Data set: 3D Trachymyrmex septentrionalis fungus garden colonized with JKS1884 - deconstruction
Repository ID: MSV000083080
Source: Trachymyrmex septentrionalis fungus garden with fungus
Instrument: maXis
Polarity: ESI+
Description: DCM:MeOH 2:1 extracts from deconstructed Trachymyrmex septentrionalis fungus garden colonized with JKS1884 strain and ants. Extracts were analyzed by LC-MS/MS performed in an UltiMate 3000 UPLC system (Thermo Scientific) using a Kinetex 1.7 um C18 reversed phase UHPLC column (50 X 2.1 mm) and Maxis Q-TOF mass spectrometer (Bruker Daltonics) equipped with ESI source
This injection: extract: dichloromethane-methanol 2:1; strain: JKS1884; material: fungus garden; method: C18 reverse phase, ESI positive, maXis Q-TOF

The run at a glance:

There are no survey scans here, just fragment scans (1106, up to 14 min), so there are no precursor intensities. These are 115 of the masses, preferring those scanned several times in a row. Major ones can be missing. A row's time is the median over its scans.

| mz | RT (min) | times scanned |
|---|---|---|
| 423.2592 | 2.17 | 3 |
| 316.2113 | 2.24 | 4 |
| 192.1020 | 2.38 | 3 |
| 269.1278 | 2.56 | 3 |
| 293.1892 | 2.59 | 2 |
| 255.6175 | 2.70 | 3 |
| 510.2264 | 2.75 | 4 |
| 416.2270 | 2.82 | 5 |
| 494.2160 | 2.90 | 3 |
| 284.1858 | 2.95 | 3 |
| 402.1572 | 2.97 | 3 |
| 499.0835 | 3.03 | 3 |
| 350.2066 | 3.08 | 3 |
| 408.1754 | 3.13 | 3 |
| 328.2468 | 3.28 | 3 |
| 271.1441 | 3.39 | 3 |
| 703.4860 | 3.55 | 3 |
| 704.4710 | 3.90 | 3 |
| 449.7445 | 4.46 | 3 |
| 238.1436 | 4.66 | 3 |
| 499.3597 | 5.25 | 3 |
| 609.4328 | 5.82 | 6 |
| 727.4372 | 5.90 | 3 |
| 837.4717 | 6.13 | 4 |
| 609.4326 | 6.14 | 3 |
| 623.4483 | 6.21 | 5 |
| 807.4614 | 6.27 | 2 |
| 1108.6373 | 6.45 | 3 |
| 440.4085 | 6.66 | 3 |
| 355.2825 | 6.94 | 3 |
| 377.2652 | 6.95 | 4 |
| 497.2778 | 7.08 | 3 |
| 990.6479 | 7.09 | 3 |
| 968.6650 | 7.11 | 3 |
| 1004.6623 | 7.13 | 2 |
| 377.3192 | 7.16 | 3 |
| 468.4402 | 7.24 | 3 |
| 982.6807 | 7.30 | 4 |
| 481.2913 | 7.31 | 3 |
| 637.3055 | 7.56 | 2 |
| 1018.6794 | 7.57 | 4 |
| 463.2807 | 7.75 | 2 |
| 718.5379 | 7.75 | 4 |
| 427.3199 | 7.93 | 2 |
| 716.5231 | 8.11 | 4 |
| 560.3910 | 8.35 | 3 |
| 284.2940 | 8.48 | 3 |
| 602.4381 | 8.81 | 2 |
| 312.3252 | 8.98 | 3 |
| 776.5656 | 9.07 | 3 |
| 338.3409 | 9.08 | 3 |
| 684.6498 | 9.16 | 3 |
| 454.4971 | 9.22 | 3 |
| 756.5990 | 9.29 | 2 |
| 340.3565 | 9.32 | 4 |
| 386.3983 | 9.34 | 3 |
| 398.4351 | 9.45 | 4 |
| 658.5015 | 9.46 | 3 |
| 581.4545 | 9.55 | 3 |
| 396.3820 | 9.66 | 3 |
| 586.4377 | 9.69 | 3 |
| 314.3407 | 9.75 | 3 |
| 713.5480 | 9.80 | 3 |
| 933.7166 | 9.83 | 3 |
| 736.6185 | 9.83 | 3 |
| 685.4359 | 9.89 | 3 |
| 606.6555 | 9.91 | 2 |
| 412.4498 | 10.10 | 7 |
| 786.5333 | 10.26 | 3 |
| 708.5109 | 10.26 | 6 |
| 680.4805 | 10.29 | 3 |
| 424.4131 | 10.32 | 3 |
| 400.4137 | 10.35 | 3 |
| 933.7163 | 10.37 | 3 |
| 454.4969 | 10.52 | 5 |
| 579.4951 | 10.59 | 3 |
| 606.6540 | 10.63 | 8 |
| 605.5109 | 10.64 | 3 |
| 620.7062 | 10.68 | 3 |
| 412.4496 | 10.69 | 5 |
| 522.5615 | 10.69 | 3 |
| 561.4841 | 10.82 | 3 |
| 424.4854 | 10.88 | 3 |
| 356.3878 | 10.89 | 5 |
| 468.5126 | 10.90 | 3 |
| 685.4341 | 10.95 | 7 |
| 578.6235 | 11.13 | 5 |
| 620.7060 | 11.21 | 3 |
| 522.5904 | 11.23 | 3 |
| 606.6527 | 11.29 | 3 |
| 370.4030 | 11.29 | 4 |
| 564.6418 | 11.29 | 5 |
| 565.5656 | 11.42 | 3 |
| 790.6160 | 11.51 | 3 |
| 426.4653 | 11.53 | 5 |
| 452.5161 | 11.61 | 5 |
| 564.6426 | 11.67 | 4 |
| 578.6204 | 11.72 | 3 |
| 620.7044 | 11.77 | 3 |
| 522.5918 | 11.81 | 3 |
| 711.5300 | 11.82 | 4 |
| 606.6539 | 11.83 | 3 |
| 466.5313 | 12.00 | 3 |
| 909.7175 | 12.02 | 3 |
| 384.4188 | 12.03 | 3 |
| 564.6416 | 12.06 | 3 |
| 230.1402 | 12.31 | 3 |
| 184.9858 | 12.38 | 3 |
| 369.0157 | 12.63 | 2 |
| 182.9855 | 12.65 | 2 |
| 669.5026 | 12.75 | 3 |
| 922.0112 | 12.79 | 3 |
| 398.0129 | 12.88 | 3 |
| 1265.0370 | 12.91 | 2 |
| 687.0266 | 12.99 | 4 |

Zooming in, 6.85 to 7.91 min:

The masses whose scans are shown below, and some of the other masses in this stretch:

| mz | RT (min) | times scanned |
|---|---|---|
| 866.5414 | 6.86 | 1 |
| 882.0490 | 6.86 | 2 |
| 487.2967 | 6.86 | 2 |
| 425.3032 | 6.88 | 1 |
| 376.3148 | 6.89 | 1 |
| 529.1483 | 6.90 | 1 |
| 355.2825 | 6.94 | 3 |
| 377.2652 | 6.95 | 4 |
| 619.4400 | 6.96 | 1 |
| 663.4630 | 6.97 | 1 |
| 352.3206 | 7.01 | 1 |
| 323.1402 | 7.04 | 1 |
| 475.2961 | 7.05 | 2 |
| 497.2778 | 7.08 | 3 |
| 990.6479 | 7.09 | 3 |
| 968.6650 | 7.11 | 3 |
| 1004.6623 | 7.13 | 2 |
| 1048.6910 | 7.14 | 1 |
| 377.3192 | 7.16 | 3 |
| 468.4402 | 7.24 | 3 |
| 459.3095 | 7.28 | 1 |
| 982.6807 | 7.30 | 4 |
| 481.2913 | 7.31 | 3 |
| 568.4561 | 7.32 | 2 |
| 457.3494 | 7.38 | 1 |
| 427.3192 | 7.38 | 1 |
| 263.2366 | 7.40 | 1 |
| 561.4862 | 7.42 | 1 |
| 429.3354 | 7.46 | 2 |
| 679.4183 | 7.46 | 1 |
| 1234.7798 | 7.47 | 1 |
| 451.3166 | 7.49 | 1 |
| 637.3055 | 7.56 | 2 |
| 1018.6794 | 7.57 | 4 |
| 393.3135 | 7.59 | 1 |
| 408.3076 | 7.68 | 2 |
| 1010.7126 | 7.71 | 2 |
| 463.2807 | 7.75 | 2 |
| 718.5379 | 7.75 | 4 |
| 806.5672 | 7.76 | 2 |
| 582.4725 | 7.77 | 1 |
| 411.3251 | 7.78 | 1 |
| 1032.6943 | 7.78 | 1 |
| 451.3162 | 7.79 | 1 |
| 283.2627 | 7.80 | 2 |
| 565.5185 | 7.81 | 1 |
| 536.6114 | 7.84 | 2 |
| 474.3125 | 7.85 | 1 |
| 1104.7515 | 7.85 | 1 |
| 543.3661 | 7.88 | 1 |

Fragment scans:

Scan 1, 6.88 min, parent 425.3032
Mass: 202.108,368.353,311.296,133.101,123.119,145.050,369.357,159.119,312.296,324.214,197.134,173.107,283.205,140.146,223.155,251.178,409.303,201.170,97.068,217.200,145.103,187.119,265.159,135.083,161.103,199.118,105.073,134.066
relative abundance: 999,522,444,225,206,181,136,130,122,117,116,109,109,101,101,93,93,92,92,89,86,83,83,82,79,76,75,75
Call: Fragments with one fitting formula: 173.107 C11H13N2+, 133.101 C10H13+.

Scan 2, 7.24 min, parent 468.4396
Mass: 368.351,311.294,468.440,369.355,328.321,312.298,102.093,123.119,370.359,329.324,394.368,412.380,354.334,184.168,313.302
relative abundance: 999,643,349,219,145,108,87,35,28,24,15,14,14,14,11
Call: [M+H]+ of C29H57NO3; a weak lead is CCCCCCCCCCCCCCCCCC(=O)OCCN1C(C)(C)CC(O)CC1(C)C or something close to it. Estimated probability 0.63.
Annotated peaks:
- m/z 311.294 C20H39O2+
- m/z 328.321 C20H42NO2+
- m/z 368.351 C23H46NO2+
- m/z 468.440 C29H58NO3+ precursor

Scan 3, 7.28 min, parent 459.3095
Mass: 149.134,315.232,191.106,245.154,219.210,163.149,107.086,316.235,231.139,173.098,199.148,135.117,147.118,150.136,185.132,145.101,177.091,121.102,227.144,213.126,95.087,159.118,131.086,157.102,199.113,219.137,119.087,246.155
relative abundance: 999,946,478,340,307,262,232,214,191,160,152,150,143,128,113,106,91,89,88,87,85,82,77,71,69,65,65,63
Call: Ion C28H43O5+, likely [M+H]+ of C28H42O5; structure open. Estimated probability 0.85.
Annotated peaks:
- m/z 107.086 C8H11+
- m/z 121.102 C9H13+
- m/z 131.086 C10H11+
- m/z 135.117 C10H15+
- m/z 145.101 C11H13+
- m/z 147.118 C11H15+
- m/z 149.134 C11H17+
- m/z 157.102 C12H13+
- m/z 163.149 C12H19+
- m/z 177.091 C11H13O2+
- m/z 185.132 C14H17+
- m/z 191.106 C12H15O2+
- m/z 199.113 C14H15O+
- m/z 199.148 C15H19+
- m/z 219.137 C14H19O2+
- m/z 219.210 C16H27+
- m/z 227.144 C16H19O+
- m/z 231.139 C15H19O2+
- m/z 245.154 C16H21O2+
- m/z 315.232 C21H31O2+
Structure candidates for C28H42O5 [M+H]+, most likely first:
- Chaxine B, CC(C)C(C)C=CC(C)C1CCC2C(=CC(=O)OC3(C)CCC(O)CC3=O)C(=O)CCC21C 19%
- none of these 81%

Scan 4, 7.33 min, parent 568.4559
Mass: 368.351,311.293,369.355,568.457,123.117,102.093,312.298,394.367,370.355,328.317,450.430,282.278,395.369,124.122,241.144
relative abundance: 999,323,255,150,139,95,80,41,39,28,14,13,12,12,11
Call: Ion C33H62NO6+, likely [M+H]+ of C33H61NO6; structure open. This scan alone may not settle the call. Estimated probability 0.82.
Annotated peaks:
- m/z 123.117 C9H15+
- m/z 368.351 C23H46NO2+
- m/z 394.367 C25H48NO2+
- m/z 568.457 C33H62NO6+ precursor
Structure candidates for C33H61NO6 [M+H]+, most likely first:
- CCCCCCCCCCCCCCCCCC(=O)OCCN1C(C)(C)CC(OC(=O)CCC(=O)O)CC1(C)C (in silico) 18%
- none of these 82%

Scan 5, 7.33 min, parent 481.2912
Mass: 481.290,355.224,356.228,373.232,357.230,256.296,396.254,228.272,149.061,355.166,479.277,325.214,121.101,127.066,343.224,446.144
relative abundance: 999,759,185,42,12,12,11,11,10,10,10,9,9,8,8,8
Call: Appears at about the same time as scan 3, and the two masses fit one molecule, C28H42O5, as [M+H]+ there and [M+Na]+ here. So this ion is probably C28H42NaO5+.
Annotated peaks:
- m/z 355.224 C21H32NaO3+
- m/z 481.290 C28H42NaO5+ precursor

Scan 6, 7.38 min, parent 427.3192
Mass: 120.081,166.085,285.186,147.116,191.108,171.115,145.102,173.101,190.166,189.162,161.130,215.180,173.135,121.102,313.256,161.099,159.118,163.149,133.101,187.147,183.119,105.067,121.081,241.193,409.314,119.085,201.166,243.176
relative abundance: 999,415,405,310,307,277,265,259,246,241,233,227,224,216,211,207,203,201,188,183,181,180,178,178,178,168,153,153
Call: Fragments with one fitting formula: 159.118 C12H15+, 145.102 C11H13+, 133.101 C10H13+, 121.102 C9H13+, 120.081 C8H10N+. Commonly read as 120.081 (phenylalanine immonium), though other structures fit.

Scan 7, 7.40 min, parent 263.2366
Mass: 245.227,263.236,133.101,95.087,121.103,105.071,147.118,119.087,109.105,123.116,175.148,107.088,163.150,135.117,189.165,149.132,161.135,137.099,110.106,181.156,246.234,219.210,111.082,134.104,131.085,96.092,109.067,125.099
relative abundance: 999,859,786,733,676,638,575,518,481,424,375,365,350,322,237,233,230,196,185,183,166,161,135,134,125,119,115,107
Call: Composition C18H31O+; not identified further. This scan alone may not settle the call.

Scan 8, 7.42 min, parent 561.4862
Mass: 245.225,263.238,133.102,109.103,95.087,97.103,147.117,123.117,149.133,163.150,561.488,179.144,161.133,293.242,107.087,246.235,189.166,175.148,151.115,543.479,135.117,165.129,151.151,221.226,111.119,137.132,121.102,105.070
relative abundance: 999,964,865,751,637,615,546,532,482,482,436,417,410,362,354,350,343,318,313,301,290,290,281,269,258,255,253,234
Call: Composition C36H65O4+; not identified further. Estimated probability 1.00. Class: Fatty Acyls.
Annotated peaks:
- m/z 105.070 C8H9+
- m/z 121.102 C9H13+
- m/z 123.117 C9H15+
- m/z 133.102 C10H13+
- m/z 135.117 C10H15+
- m/z 137.132 C10H17+
- m/z 147.117 C11H15+
- m/z 149.133 C11H17+
- m/z 161.133 C12H17+
- m/z 175.148 C13H19+
- m/z 179.144 C12H19O+
- m/z 221.226 C16H29+
- m/z 246.235 C18H30+•
- m/z 263.238 C18H31O+
- m/z 543.479 C36H63O3+ (loss of H2O)
- m/z 561.488 C36H65O4+ precursor

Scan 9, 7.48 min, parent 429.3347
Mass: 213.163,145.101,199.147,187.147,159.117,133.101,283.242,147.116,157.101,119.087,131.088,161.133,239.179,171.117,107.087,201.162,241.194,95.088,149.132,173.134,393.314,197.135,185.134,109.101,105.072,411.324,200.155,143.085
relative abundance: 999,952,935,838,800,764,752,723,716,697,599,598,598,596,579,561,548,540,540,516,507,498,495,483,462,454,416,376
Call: Ion C28H45O3+, likely [M+H]+ of C28H44O3; structure open. Estimated probability 0.73.
Annotated peaks:
- m/z 109.101 C8H13+
- m/z 119.087 C9H11+
- m/z 133.101 C10H13+
- m/z 145.101 C11H13+
- m/z 147.116 C11H15+
- m/z 149.132 C11H17+
- m/z 157.101 C12H13+
- m/z 159.117 C12H15+
- m/z 161.133 C12H17+
- m/z 171.117 C13H15+
- m/z 185.134 C14H17+
- m/z 213.163 C16H21+
- m/z 239.179 C18H23+
- m/z 283.242 C21H31+
- m/z 393.314 C28H41O+ (loss of 2 H2O)

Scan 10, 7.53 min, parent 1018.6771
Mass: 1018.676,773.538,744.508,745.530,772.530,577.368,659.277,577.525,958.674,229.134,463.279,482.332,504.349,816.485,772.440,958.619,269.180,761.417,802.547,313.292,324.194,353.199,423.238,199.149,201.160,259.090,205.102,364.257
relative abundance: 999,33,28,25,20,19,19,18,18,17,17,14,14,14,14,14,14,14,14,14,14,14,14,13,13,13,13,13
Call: Likely Surfactin C, CC(C)CCCCCCCCCC1CC(O)=NC(CCC(=O)O)C(O)=NC(CC(C)C)C(O)=NC(CC(C)C)C(O)=NC(C(C)C)C(O)=NC(CC(=O)O)C(O)=NC(CC(C)C)C(O)=NC(CC(C)C)C(=O)O1 or a close isomer (C53H93N7O13, [M+H-H2O]+). This scan alone may not settle the call. Estimated probability 0.83.
Annotated peaks:
- m/z 199.149 C15H19+
- m/z 201.160 C10H21N2O2+
- m/z 205.102 C16H13+
- m/z 229.134 C14H17N2O+
- m/z 259.090 C5H15N4O8+
- m/z 324.194 C17H22N7+
- m/z 364.257 C15H34N5O5+
- m/z 772.440 C41H62N3O11+
- m/z 816.485 C41H66N7O10+
- m/z 958.619 C50H84N7O11+ (loss of C3H8O)
- m/z 958.674 C52H90N6O10+•
- m/z 1018.676 C53H92N7O12+ precursor
Structure candidates for C53H93N7O13 [M+H-H2O]+, most likely first:
- Surfactin C, CC(C)CCCCCCCCCC1CC(O)=NC(CCC(=O)O)C(O)=NC(CC(C)C)C(O)=NC(CC(C)C)C(O)=NC(C(C)C)C(O)=NC(CC(=O)O)C(O)=NC(CC(C)C)C(O)=NC(CC(C)C)C(=O)O1 20%
- none of these 80%

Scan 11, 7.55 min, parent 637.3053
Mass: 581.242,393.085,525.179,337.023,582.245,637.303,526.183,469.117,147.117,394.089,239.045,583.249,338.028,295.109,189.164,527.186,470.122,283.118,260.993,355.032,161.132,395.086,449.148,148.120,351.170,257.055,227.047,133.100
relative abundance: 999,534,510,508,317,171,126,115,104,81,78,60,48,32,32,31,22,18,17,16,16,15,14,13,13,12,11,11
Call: Tentative composition C33H51O8P2+. Estimated probability 0.58.
Annotated peaks:
- m/z 147.117 C11H15+
- m/z 239.045 C4H17O7P2+
- m/z 337.023 C11H15O8P2+
- m/z 393.085 C15H23O8P2+
- m/z 469.117 C21H27O8P2+
- m/z 525.179 C25H35O8P2+
- m/z 581.242 C29H43O8P2+ (loss of C4H8)
- m/z 637.303 C33H51O8P2+ precursor
Structure candidates for C33H50O8P2 [M+H]+, most likely first:
- CC(C)(C)c1ccc(OP2(=O)OCC3(CO2)COP(=O)(Oc2ccc(C(C)(C)C)cc2C(C)(C)C)OC3)c(C(C)(C)C)c1 47%
- none of these 53%

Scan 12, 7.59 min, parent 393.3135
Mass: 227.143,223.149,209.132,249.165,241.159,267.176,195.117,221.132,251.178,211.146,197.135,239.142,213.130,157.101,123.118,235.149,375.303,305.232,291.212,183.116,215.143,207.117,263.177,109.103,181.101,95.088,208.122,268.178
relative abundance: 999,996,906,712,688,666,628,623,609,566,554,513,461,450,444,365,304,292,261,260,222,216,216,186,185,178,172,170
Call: Tentative composition C28H41O+. Estimated probability 0.80.
Annotated peaks:
- m/z 123.118 C9H15+
- m/z 157.101 C12H13+
- m/z 181.101 C14H13+
- m/z 195.117 C15H15+
- m/z 207.117 C16H15+
- m/z 209.132 C16H17+
- m/z 215.143 C15H19O+
- m/z 221.132 C17H17+
- m/z 223.149 C17H19+
- m/z 227.143 C16H19O+
- m/z 235.149 C18H19+
- m/z 239.142 C17H19O+
- m/z 241.159 C17H21O+
- m/z 249.165 C19H21+
- m/z 267.176 C19H23O+
- m/z 291.212 C22H27+
- m/z 375.303 C28H39+ (loss of H2O)

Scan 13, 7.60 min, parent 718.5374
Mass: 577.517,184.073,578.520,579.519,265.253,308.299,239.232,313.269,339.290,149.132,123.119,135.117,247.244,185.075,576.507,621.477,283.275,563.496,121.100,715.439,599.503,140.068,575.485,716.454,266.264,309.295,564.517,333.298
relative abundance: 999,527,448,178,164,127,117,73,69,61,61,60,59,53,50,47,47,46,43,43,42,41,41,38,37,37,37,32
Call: Composition C39H77NO8P+; not identified further. Estimated probability 1.00. Class: Glycerophospholipids.
Annotated peaks:
- m/z 135.117 C10H15+
- m/z 149.132 C11H17+
- m/z 184.073 C5H15NO4P+
- m/z 247.244 C18H31+
- m/z 265.253 C18H33O+
- m/z 339.290 C21H39O3+
- m/z 577.517 C37H69O4+

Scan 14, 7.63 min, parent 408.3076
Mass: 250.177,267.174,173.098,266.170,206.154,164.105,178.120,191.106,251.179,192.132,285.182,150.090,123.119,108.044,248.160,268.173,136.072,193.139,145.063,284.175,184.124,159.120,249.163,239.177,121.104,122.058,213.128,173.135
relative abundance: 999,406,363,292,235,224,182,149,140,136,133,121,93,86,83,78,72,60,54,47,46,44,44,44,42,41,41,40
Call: Tentative composition C22H43NNaO4+. This scan alone may not settle the call. Estimated probability 0.79.
Annotated peaks:
- m/z 108.044 C6H6NO+
- m/z 122.058 C5H9NNaO+
- m/z 150.090 C7H13NNaO+
- m/z 164.105 C8H15NNaO+
- m/z 178.120 C9H17NNaO+
- m/z 191.106 C12H15O2+
- m/z 206.154 C13H20NO+
- m/z 250.177 C13H25NNaO2+

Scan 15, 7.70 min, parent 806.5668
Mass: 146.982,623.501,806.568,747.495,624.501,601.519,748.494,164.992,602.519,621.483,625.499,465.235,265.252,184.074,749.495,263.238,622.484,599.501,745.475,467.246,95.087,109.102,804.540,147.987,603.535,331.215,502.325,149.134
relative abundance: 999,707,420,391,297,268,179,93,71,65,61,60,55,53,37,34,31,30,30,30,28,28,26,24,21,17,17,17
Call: Tentative composition C44H82NNaO8P+. Estimated probability 0.74. Class: Glycerophospholipids.
Annotated peaks:
- m/z 146.982 C2H5NaO4P+
- m/z 164.992 C2H7NaO5P+
- m/z 747.495 C41H73NaO8P+ (loss of C3H9N)
- m/z 748.494 C40H72NNaO8P+ (loss of C4H10)
- m/z 806.568 C44H82NNaO8P+ precursor

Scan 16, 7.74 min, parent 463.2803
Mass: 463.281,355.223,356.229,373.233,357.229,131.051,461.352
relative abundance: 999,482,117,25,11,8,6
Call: Ion C28H40NaO4+, likely [M+Na]+ of C28H40O4; structure open. Estimated probability 0.76.
Annotated peaks:
- m/z 355.223 C21H32NaO3+
- m/z 463.281 C28H40NaO4+ precursor
Structure candidates for C28H40O4 [M+Na]+, most likely first:
- Jiangxienone, CC(C)C(C)C=CC(C)C1CCC2C(=CC(=O)OC3(C)CCC=CC3=O)C(=O)CCC21C 48%
- none of these 52%

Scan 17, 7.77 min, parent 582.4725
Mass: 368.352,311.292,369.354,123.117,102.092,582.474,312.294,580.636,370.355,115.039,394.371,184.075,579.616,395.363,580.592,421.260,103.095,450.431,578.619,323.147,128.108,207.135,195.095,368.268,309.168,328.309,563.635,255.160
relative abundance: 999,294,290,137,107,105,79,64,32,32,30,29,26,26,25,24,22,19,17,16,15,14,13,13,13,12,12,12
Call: Fragments with one fitting formula: 123.117 C9H15+, 102.092 C5H12NO+.

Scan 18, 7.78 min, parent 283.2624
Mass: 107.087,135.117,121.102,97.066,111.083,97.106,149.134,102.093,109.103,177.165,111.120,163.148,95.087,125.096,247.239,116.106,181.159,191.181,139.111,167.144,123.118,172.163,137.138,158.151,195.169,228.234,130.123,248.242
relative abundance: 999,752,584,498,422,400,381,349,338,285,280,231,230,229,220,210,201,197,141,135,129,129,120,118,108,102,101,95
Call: Composition C18H35O2+; not identified further. Some main peaks are unassigned, so the spectrum may be mixed.

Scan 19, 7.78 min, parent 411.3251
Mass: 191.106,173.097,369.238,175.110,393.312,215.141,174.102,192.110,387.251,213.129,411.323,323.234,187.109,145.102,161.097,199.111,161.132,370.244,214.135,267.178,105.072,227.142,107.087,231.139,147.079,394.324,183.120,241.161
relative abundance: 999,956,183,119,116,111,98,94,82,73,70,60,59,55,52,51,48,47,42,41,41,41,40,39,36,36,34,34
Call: Composition C28H43O2+; not identified further. This scan alone may not settle the call. Estimated probability 0.98.
Annotated peaks:
- m/z 145.102 C11H13+
- m/z 161.097 C11H13O+
- m/z 161.132 C12H17+
- m/z 173.097 C12H13O+
- m/z 191.106 C12H15O2+
- m/z 199.111 C14H15O+
- m/z 227.142 C16H19O+
- m/z 411.323 C28H43O2+ precursor

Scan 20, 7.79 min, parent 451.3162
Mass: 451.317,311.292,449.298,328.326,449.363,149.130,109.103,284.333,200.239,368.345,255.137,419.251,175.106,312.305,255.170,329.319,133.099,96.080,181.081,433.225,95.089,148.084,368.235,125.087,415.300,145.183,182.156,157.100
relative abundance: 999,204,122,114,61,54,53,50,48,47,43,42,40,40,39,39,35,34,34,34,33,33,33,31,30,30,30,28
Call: Tentative composition C28H44NaO3+. Another ion of the same compound would help confirm this.

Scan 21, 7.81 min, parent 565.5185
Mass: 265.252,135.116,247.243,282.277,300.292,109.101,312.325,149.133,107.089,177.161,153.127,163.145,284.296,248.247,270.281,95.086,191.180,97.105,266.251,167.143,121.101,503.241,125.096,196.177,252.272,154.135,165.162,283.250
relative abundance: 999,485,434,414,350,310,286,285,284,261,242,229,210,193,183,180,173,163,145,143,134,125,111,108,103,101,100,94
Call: Composition C36H69O4+; not identified further. This scan alone may not settle the call. Estimated probability 0.97.
Annotated peaks:
- m/z 95.086 C7H11+
- m/z 109.101 C8H13+
- m/z 121.101 C9H13+
- m/z 125.096 C8H13O+
- m/z 135.116 C10H15+
- m/z 149.133 C11H17+
- m/z 153.127 C10H17O+
- m/z 167.143 C11H19O+
- m/z 191.180 C14H23+
- m/z 247.243 C18H31+
- m/z 265.252 C18H33O+

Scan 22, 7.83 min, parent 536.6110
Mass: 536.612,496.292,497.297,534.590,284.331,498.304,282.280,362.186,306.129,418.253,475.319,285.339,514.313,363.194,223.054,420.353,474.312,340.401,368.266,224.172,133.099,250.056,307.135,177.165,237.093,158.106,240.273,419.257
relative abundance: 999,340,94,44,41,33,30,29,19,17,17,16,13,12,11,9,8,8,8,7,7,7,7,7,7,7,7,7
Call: Tentative composition C37H78N+.

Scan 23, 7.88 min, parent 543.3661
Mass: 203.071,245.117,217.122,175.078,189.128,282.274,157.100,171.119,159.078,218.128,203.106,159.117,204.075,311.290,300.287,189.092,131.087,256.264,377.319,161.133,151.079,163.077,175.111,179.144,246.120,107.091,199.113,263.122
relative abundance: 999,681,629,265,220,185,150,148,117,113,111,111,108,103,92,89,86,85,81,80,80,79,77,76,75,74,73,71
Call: Fragments with one fitting formula: 161.133 C12H17+, 159.117 C12H15+.

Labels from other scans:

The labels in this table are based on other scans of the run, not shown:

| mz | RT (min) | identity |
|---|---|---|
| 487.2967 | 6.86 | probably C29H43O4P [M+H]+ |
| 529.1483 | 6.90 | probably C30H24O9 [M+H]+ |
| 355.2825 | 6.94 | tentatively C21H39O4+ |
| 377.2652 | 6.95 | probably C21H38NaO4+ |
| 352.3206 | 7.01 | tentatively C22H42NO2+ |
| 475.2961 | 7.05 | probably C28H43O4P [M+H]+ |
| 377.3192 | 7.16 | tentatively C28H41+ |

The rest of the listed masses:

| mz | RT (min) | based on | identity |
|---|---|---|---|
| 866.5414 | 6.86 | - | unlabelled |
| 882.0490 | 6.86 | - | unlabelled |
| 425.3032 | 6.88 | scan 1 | unlabelled |
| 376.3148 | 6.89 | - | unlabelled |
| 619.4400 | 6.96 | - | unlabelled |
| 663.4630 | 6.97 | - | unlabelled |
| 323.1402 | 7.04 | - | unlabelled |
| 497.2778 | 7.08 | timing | probably [M+Na]+ of the molecule that gives 475.2961 (C28H43O4P) |
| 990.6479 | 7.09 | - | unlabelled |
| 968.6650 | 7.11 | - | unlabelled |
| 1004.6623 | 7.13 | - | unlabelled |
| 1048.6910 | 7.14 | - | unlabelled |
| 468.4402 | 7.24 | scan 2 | tentatively CCCCCCCCCCCCCCCCCC(=O)OCCN1C(C)(C)CC(O)CC1(C)C or an isomer, C29H57NO3 [M+H]+, usually a lab contaminant |
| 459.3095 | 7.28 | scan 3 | probably C28H42O5 [M+H]+ |
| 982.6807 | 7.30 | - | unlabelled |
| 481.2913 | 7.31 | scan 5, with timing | probably [M+Na]+ of the molecule that gives 459.3095 (C28H42O5) |
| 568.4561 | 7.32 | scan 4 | probably C33H61NO6 [M+H]+ |
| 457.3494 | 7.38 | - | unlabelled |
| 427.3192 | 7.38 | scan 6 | unlabelled |
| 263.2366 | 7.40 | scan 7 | probably C18H31O+ |
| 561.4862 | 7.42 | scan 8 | C36H65O4+ |
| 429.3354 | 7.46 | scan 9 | probably C28H44O3 [M+H]+ |
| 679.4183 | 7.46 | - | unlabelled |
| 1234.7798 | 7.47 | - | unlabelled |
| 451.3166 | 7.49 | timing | probably [M+Na]+ of the molecule that gives 429.3354 (C28H44O3) |
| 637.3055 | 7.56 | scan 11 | tentatively C33H51O8P2+ |
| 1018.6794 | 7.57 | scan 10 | likely Surfactin C or an isomer, C53H93N7O13 [M+H-H2O]+ |
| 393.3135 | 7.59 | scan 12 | tentatively C28H41O+ |
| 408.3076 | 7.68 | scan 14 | tentatively C22H43NNaO4+ |
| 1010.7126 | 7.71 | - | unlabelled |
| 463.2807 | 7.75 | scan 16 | probably C28H40O4 [M+Na]+ |
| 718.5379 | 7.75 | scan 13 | C39H77NO8P+ |
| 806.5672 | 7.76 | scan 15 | tentatively C44H82NNaO8P+ |
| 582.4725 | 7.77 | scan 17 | unlabelled |
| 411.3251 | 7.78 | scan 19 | probably C28H43O2+ |
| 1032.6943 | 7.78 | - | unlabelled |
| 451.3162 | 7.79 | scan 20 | tentatively C28H44NaO3+ |
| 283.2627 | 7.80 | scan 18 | probably C18H35O2+ (the spectrum may be mixed) |
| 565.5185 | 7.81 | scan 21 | probably C36H69O4+ |
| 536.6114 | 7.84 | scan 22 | tentatively C37H78N+ |
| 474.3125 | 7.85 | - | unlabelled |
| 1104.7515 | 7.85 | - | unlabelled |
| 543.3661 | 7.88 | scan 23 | unlabelled |

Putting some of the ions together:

- At 7.05 min, 2 masses probably come from one molecule, C28H43O4P: 475.2961 [M+H]+ and 497.2778 [M+Na]+.
- At 7.28 min, 2 masses probably come from one molecule, C28H42O5: 459.3095 [M+H]+ and 481.2913 [M+Na]+.
- At 7.46 min, 2 masses probably come from one molecule, C28H44O3: 429.3354 [M+H]+ and 451.3166 [M+Na]+.